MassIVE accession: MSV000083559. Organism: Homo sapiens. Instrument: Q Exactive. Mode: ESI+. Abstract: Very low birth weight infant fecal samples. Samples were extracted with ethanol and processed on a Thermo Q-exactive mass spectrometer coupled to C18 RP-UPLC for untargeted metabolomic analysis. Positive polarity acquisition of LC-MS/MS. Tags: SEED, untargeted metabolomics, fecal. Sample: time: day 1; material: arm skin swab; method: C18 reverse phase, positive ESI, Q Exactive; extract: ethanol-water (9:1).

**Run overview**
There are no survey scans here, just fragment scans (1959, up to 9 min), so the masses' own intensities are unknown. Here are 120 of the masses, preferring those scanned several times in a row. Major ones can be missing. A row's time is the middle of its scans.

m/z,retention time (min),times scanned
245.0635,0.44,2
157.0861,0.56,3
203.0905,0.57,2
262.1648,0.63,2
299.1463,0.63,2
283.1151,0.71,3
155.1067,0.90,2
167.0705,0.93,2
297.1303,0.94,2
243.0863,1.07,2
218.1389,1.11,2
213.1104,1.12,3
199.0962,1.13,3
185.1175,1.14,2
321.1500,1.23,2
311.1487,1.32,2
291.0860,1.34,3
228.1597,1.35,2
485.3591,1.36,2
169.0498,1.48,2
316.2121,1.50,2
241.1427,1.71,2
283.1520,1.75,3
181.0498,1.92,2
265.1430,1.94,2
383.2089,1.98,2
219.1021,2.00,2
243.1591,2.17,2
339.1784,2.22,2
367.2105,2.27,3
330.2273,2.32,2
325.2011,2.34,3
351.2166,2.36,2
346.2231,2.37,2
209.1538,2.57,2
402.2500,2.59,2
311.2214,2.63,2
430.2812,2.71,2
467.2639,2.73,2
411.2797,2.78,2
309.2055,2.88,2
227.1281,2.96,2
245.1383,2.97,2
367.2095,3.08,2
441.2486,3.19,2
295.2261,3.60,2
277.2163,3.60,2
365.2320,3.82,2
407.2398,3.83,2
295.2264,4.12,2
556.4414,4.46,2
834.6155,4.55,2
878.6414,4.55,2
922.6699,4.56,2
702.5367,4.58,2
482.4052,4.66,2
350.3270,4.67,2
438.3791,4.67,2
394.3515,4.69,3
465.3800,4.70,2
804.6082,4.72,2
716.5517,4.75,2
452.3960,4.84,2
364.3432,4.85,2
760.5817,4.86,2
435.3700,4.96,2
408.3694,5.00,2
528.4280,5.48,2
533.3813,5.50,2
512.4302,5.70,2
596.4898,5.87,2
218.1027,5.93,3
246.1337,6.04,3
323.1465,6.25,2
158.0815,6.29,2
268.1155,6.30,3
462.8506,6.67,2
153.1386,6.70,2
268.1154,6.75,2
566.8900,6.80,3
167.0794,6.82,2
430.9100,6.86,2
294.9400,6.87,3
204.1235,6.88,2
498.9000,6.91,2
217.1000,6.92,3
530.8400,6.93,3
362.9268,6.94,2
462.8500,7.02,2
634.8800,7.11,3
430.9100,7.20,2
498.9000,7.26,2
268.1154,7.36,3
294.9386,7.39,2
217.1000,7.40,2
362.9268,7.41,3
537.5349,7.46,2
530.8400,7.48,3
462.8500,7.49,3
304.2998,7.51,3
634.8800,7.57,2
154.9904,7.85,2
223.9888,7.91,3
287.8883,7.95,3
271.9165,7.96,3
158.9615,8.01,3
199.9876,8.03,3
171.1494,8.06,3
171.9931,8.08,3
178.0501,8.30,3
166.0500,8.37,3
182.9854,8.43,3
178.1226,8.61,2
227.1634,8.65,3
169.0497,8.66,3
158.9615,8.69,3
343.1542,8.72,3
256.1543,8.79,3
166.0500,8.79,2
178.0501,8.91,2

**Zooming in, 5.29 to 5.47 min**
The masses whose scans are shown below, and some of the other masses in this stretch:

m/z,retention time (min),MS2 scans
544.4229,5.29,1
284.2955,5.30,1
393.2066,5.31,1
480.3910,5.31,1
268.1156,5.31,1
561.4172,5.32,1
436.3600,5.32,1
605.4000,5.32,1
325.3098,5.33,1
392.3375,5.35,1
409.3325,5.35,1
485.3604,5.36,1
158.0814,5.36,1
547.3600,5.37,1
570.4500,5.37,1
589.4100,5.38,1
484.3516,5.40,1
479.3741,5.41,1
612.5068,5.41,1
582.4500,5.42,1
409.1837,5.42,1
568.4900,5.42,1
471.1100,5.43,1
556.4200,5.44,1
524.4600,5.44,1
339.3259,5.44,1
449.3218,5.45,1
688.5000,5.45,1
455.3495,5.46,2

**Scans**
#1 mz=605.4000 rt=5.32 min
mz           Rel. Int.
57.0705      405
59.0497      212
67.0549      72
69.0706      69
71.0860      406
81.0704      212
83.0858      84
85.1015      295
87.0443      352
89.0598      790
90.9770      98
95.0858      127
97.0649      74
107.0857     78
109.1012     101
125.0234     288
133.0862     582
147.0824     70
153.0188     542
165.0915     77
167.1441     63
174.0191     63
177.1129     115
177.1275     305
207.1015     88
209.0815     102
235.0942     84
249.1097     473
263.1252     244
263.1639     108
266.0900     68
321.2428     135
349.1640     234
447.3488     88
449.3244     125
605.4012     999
Tentative composition C33H58NaO8+. (p = 0.76).
Peak assignments: 57.0705 C4H9+; 59.0497 C3H7O+; 67.0549 C5H7+; 69.0706 C5H9+; 71.0860 C5H11+; 81.0704 C6H9+; 83.0858 C6H11+; 85.1015 C6H13+; 87.0443 C4H7O2+; 95.0858 C7H11+; 97.0649 C6H9O+; 107.0857 C8H11+; 109.1012 C8H13+; 125.0234 C6H5O3+; 153.0188 C7H5O4+; 165.0915 C10H13O2+; 167.1441 C11H19O+; 177.1275 C12H17O+; 207.1015 C12H15O3+; 209.0815 C11H13O4+; 235.0942 C11H16NaO4+; 249.1097 C12H18NaO4+; 263.1252 C13H20NaO4+; 263.1639 C16H23O3+; 321.2428 C20H33O3+; 349.1640 C17H26NaO6+; 447.3488 C28H47O4+ loss of C5H11NaO4; 605.4012 C33H58NaO8+ precursor

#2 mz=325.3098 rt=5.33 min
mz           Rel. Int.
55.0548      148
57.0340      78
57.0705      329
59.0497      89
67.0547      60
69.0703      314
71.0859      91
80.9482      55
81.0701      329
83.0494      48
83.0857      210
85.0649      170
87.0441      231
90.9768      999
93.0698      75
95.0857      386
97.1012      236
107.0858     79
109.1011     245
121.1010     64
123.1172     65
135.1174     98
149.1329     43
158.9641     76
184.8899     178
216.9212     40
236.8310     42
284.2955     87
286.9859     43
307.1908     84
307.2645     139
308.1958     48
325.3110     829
Composition C21H41O2+; not identified further. (p = 1.00). Likely class: Fatty Acyls.
Peak assignments: 55.0548 C4H7+; 57.0340 C3H5O+; 57.0705 C4H9+; 59.0497 C3H7O+; 67.0547 C5H7+; 69.0703 C5H9+; 71.0859 C5H11+; 81.0701 C6H9+; 83.0494 C5H7O+; 83.0857 C6H11+; 85.0649 C5H9O+; 87.0441 C4H7O2+; 93.0698 C7H9+; 95.0857 C7H11+; 97.1012 C7H13+; 107.0858 C8H11+; 109.1011 C8H13+; 123.1172 C9H15+; 135.1174 C10H15+; 149.1329 C11H17+; 325.3110 C21H41O2+ precursor

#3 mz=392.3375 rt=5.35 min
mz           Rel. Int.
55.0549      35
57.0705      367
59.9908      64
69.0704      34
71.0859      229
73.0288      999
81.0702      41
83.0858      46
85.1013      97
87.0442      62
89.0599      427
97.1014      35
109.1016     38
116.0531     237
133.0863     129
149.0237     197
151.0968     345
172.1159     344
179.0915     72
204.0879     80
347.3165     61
Ion C21H46NO5+, likely [M+NH4]+ of C21H42O5; structure open. (p = 0.76).
Possible structures for C21H42O5 [M+NH4]+ (probability): CCCCCCCCCCCCCCOCCOCCOCCOC=O (in silico) (0.17); other (0.83)
Peak assignments: 57.0705 C4H9+; 71.0859 C5H11+; 73.0288 C3H5O2+; 81.0702 C6H9+; 83.0858 C6H11+; 85.1013 C6H13+; 87.0442 C4H7O2+; 151.0968 C6H15O4+; 179.0915 C7H15O5+; 347.3165 C20H43O4+ loss of CH3NO

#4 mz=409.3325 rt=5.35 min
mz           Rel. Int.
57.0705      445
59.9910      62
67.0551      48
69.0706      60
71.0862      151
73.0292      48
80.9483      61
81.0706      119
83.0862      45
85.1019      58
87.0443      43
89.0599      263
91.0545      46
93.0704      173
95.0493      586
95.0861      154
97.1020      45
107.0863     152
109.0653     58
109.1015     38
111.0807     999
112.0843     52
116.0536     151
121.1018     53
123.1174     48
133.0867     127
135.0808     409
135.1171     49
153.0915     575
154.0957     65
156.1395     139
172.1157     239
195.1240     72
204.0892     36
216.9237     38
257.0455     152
Ion C25H45O4+, likely [M+H]+ of C25H44O4; structure open. (p = 0.76).
Peak assignments: 57.0705 C4H9+; 67.0551 C5H7+; 69.0706 C5H9+; 71.0862 C5H11+; 73.0292 C3H5O2+; 81.0706 C6H9+; 83.0862 C6H11+; 85.1019 C6H13+; 87.0443 C4H7O2+; 91.0545 C7H7+; 93.0704 C7H9+; 95.0493 C6H7O+; 95.0861 C7H11+; 97.1020 C7H13+; 107.0863 C8H11+; 109.0653 C7H9O+; 111.0807 C7H11O+; 123.1174 C9H15+; 135.0808 C9H11O+; 135.1171 C10H15+; 153.0915 C9H13O2+

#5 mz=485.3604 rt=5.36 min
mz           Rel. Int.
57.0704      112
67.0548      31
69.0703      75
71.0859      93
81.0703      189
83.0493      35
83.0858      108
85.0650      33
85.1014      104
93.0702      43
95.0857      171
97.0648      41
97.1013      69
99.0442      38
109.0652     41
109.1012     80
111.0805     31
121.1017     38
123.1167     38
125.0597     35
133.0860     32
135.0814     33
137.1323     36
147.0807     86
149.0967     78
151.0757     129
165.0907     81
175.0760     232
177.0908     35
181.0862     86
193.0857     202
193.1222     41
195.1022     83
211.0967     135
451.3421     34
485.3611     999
Tentative composition C31H49O4+. This scan alone may not settle the call. (p = 0.71).
Peak assignments: 57.0704 C4H9+; 67.0548 C5H7+; 69.0703 C5H9+; 71.0859 C5H11+; 81.0703 C6H9+; 83.0493 C5H7O+; 83.0858 C6H11+; 85.0650 C5H9O+; 85.1014 C6H13+; 93.0702 C7H9+; 95.0857 C7H11+; 97.0648 C6H9O+; 97.1013 C7H13+; 99.0442 C5H7O2+; 109.0652 C7H9O+; 109.1012 C8H13+; 111.0805 C7H11O+; 123.1167 C9H15+; 125.0597 C7H9O2+; 135.0814 C9H11O+; 137.1323 C10H17+; 147.0807 C10H11O+; 149.0967 C10H13O+; 151.0757 C9H11O2+; 165.0907 C10H13O2+; 175.0760 C11H11O2+; 177.0908 C11H13O2+; 181.0862 C10H13O3+; 193.0857 C11H13O3+; 193.1222 C12H17O2+; 195.1022 C11H15O3+; 211.0967 C11H15O4+; 485.3611 C31H49O4+ precursor

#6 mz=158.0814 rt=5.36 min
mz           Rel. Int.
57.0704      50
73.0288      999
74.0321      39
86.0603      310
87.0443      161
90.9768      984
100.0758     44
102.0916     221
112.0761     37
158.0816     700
Tentative composition C7H12NO3+. (p = 0.81).
Peak assignments: 57.0704 C4H9+ loss of C3H3NO3; 73.0288 C3H5O2+ loss of C4H7NO; 86.0603 C4H8NO+ loss of C3H4O2; 87.0443 C4H7O2+ loss of C3H5NO; 100.0758 C5H10NO+ loss of C2H2O2; 102.0916 C5H12NO+ loss of C2O2; 158.0816 C7H12NO3+ precursor

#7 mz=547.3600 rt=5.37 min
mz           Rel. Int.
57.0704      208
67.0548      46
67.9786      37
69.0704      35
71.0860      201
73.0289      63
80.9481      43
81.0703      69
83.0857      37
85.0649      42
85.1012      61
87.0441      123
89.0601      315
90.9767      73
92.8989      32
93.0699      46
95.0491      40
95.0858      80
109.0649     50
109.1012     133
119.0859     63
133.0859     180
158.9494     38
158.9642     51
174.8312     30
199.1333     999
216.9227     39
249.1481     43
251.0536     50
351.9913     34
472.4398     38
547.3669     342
Fragments with one fitting formula: 119.0859 C9H11+, 109.1012 C8H13+, 109.0649 C7H9O+, 95.0858 C7H11+, 89.0601 C4H9O2+, 87.0441 C4H7O2+, 85.1012 C6H13+, 81.0703 C6H9+, 73.0289 C3H5O2+, 71.0860 C5H11+, 57.0704 C4H9+. Ranked ion formulas (unconfirmed): C27H51N2O9+, score 0.43; C30H52NaO7+, score 0.24.

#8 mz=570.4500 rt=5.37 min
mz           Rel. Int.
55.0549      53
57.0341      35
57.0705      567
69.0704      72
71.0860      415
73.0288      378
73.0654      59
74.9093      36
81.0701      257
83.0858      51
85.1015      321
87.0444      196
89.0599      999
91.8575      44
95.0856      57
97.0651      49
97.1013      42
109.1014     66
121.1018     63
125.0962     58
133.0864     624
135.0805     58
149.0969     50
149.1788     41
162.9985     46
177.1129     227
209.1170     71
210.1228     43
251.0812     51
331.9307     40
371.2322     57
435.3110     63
Fragments with one fitting formula: 149.0969 C10H13O+, 133.0864 C6H13O3+, 109.1014 C8H13+, 95.0856 C7H11+, 89.0599 C4H9O2+, 87.0444 C4H7O2+, 85.1015 C6H13+, 83.0858 C6H11+, 81.0701 C6H9+, 73.0654 C4H9O+, 73.0288 C3H5O2+, 71.0860 C5H11+, 69.0704 C5H9+, 57.0705 C4H9+, 55.0549 C4H7+.

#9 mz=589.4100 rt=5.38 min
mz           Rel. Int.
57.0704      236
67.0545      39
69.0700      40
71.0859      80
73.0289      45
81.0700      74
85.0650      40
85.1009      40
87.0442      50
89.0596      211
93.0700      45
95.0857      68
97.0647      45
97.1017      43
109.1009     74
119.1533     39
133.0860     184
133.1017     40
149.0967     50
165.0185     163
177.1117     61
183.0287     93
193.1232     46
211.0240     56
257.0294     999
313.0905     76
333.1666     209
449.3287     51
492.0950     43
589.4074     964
Tentative composition C33H58NaO7+. This scan alone may not settle the call. (p = 0.67).
Peak assignments: 57.0704 C4H9+; 69.0700 C5H9+; 71.0859 C5H11+; 73.0289 C3H5O2+; 81.0700 C6H9+; 85.0650 C5H9O+; 85.1009 C6H13+; 87.0442 C4H7O2+; 93.0700 C7H9+; 95.0857 C7H11+; 97.0647 C6H9O+; 97.1017 C7H13+; 109.1009 C8H13+; 149.0967 C10H13O+; 165.0185 C8H5O4+; 183.0287 C8H7O5+; 193.1232 C12H17O2+; 211.0240 C9H7O6+; 333.1666 C17H26NaO5+; 449.3287 C27H45O5+ loss of C6H13NaO2; 589.4074 C33H58NaO7+ precursor

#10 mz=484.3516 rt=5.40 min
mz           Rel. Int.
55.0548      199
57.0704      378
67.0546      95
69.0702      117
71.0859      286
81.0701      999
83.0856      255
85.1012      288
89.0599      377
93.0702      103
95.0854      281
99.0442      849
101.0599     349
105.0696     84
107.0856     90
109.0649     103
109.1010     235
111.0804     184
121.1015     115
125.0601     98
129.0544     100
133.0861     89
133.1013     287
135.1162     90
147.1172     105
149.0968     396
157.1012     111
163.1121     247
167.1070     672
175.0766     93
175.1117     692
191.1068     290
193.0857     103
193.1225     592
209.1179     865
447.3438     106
Fragments with one fitting formula: 163.1121 C11H15O+, 157.1012 C12H13+, 149.0968 C10H13O+, 147.1172 C11H15+, 135.1162 C10H15+, 133.1013 C10H13+, 133.0861 C6H13O3+, 125.0601 C7H9O2+, 109.1010 C8H13+, 107.0856 C8H11+, 105.0696 C8H9+, 101.0599 C5H9O2+, 95.0854 C7H11+, 93.0702 C7H9+, 89.0599 C4H9O2+, 85.1012 C6H13+, 83.0856 C6H11+, 81.0701 C6H9+, 71.0859 C5H11+, 69.0702 C5H9+, 67.0546 C5H7+, 57.0704 C4H9+, 55.0548 C4H7+.

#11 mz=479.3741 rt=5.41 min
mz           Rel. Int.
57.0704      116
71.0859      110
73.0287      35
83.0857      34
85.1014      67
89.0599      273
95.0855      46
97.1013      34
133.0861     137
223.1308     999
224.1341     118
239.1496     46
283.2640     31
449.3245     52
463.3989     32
Tentative composition C27H52NaO5+. (p = 0.78).
Peak assignments: 57.0704 C4H9+; 71.0859 C5H11+; 85.1014 C6H13+; 95.0855 C7H11+; 223.1308 C11H20NaO3+; 449.3245 C25H46NaO5+ loss of C2H6

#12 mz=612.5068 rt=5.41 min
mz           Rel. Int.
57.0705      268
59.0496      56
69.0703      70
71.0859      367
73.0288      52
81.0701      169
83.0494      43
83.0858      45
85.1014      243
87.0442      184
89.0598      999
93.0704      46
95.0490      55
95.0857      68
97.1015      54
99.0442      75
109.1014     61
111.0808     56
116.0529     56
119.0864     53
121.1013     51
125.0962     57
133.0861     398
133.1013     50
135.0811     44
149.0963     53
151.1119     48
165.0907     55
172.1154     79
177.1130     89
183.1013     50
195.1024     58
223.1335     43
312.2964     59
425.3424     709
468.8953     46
Ion C32H70NO9+, likely [M+NH4]+ of C32H66O9; structure open. (p = 0.81).
Possible structures for C32H66O9 [M+NH4]+ (probability): CCCCCCCCCCCCCCCCOCCOCCOCCOCCOCCOCCOCCOCCO (0.47); other (0.53)
Peak assignments: 57.0705 C4H9+; 59.0496 C3H7O+; 69.0703 C5H9+; 71.0859 C5H11+; 73.0288 C3H5O2+; 81.0701 C6H9+; 83.0494 C5H7O+; 83.0858 C6H11+; 85.1014 C6H13+; 87.0442 C4H7O2+; 93.0704 C7H9+; 95.0490 C6H7O+; 95.0857 C7H11+; 97.1015 C7H13+; 99.0442 C5H7O2+; 109.1014 C8H13+; 111.0808 C7H11O+; 119.0864 C9H11+; 133.1013 C10H13+; 135.0811 C9H11O+; 149.0963 C10H13O+; 151.1119 C10H15O+; 165.0907 C10H13O2+; 183.1013 C10H15O3+; 195.1024 C11H15O3+; 223.1335 C13H19O3+

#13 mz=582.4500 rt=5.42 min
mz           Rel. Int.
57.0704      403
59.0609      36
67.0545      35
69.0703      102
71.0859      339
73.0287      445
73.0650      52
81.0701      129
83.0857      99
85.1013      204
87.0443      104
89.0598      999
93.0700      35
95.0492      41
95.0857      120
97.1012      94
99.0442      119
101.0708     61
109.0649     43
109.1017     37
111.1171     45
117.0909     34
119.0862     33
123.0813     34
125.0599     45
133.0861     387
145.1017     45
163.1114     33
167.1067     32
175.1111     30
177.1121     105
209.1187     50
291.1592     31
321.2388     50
Tentative composition C30H65NO7P+. This ion alone may not settle the call. (p = 0.53).
Peak assignments: 57.0704 C4H9+; 69.0703 C5H9+; 71.0859 C5H11+; 73.0287 C3H5O2+; 73.0650 C4H9O+; 81.0701 C6H9+; 83.0857 C6H11+; 85.1013 C6H13+; 87.0443 C4H7O2+; 95.0492 C6H7O+; 95.0857 C7H11+; 97.1012 C7H13+; 99.0442 C5H7O2+; 109.0649 C7H9O+; 111.1171 C8H15+; 125.0599 C7H9O2+; 145.1017 C11H13+

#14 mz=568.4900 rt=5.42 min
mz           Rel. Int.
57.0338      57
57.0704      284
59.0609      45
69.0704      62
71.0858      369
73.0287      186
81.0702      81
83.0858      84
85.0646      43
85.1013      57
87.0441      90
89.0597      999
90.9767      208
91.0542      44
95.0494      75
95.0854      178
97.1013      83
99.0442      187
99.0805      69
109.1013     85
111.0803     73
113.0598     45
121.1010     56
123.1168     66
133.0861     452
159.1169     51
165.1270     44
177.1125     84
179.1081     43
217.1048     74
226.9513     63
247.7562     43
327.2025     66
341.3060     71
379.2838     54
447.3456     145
Fragments with one fitting formula: 159.1169 C12H15+, 133.0861 C6H13O3+, 123.1168 C9H15+, 109.1013 C8H13+, 97.1013 C7H13+, 95.0854 C7H11+, 95.0494 C6H7O+, 89.0597 C4H9O2+, 87.0441 C4H7O2+, 85.1013 C6H13+, 83.0858 C6H11+, 81.0702 C6H9+, 73.0287 C3H5O2+, 71.0858 C5H11+, 69.0704 C5H9+, 57.0704 C4H9+, 57.0338 C3H5O+.

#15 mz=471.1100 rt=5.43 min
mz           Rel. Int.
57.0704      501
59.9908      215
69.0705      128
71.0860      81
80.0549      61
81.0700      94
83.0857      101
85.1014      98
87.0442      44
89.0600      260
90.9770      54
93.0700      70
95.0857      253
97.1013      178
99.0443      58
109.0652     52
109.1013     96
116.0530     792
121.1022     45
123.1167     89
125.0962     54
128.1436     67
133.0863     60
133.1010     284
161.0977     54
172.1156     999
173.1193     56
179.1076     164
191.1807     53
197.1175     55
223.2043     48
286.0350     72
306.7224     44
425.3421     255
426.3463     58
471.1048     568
Fragments with one fitting formula: 133.1010 C10H13+, 133.0863 C6H13O3+, 128.1436 C8H18N+, 123.1167 C9H15+, 109.1013 C8H13+, 109.0652 C7H9O+, 99.0443 C5H7O2+, 97.1013 C7H13+, 95.0857 C7H11+, 93.0700 C7H9+, 89.0600 C4H9O2+, 85.1014 C6H13+, 83.0857 C6H11+, 81.0700 C6H9+, 71.0860 C5H11+, 69.0705 C5H9+, 57.0704 C4H9+. Ranked ion formulas (unconfirmed): C16H27N2O10S2+, score 0.14.

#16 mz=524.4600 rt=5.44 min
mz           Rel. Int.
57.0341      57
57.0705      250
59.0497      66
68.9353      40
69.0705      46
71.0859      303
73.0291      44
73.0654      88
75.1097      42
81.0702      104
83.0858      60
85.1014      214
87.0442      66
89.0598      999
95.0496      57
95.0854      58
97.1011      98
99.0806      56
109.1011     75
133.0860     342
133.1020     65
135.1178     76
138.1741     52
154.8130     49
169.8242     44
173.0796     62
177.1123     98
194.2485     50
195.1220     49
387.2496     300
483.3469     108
Fragments with one fitting formula: 135.1178 C10H15+, 133.1020 C10H13+, 109.1011 C8H13+, 99.0806 C6H11O+, 97.1011 C7H13+, 95.0854 C7H11+, 95.0496 C6H7O+, 89.0598 C4H9O2+, 87.0442 C4H7O2+, 85.1014 C6H13+, 83.0858 C6H11+, 81.0702 C6H9+, 73.0654 C4H9O+, 71.0859 C5H11+, 59.0497 C3H7O+, 57.0705 C4H9+, 57.0341 C3H5O+.

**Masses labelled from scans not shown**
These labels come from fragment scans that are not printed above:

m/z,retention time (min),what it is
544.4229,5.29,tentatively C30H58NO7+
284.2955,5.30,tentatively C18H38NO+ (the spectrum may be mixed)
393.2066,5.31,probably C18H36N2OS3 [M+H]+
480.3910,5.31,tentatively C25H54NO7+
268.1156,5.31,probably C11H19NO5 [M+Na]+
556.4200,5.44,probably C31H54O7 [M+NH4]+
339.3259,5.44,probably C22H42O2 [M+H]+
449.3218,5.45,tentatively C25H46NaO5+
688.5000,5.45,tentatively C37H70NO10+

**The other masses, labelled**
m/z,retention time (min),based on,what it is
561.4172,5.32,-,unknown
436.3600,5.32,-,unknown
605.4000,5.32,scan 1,tentatively C33H58NaO8+
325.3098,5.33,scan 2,C21H41O2+
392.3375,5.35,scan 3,probably C21H42O5 [M+NH4]+
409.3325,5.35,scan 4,probably C25H44O4 [M+H]+
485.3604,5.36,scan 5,tentatively C31H49O4+
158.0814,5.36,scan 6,tentatively C7H12NO3+
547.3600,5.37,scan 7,unknown
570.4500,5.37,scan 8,unknown
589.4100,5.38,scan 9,tentatively C33H58NaO7+
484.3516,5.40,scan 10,unknown
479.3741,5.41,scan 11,tentatively C27H52NaO5+
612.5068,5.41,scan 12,probably C32H66O9 [M+NH4]+
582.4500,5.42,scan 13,tentatively C30H65NO7P+
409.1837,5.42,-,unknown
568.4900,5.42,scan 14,unknown
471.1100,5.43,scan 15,unknown
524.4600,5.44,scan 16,unknown
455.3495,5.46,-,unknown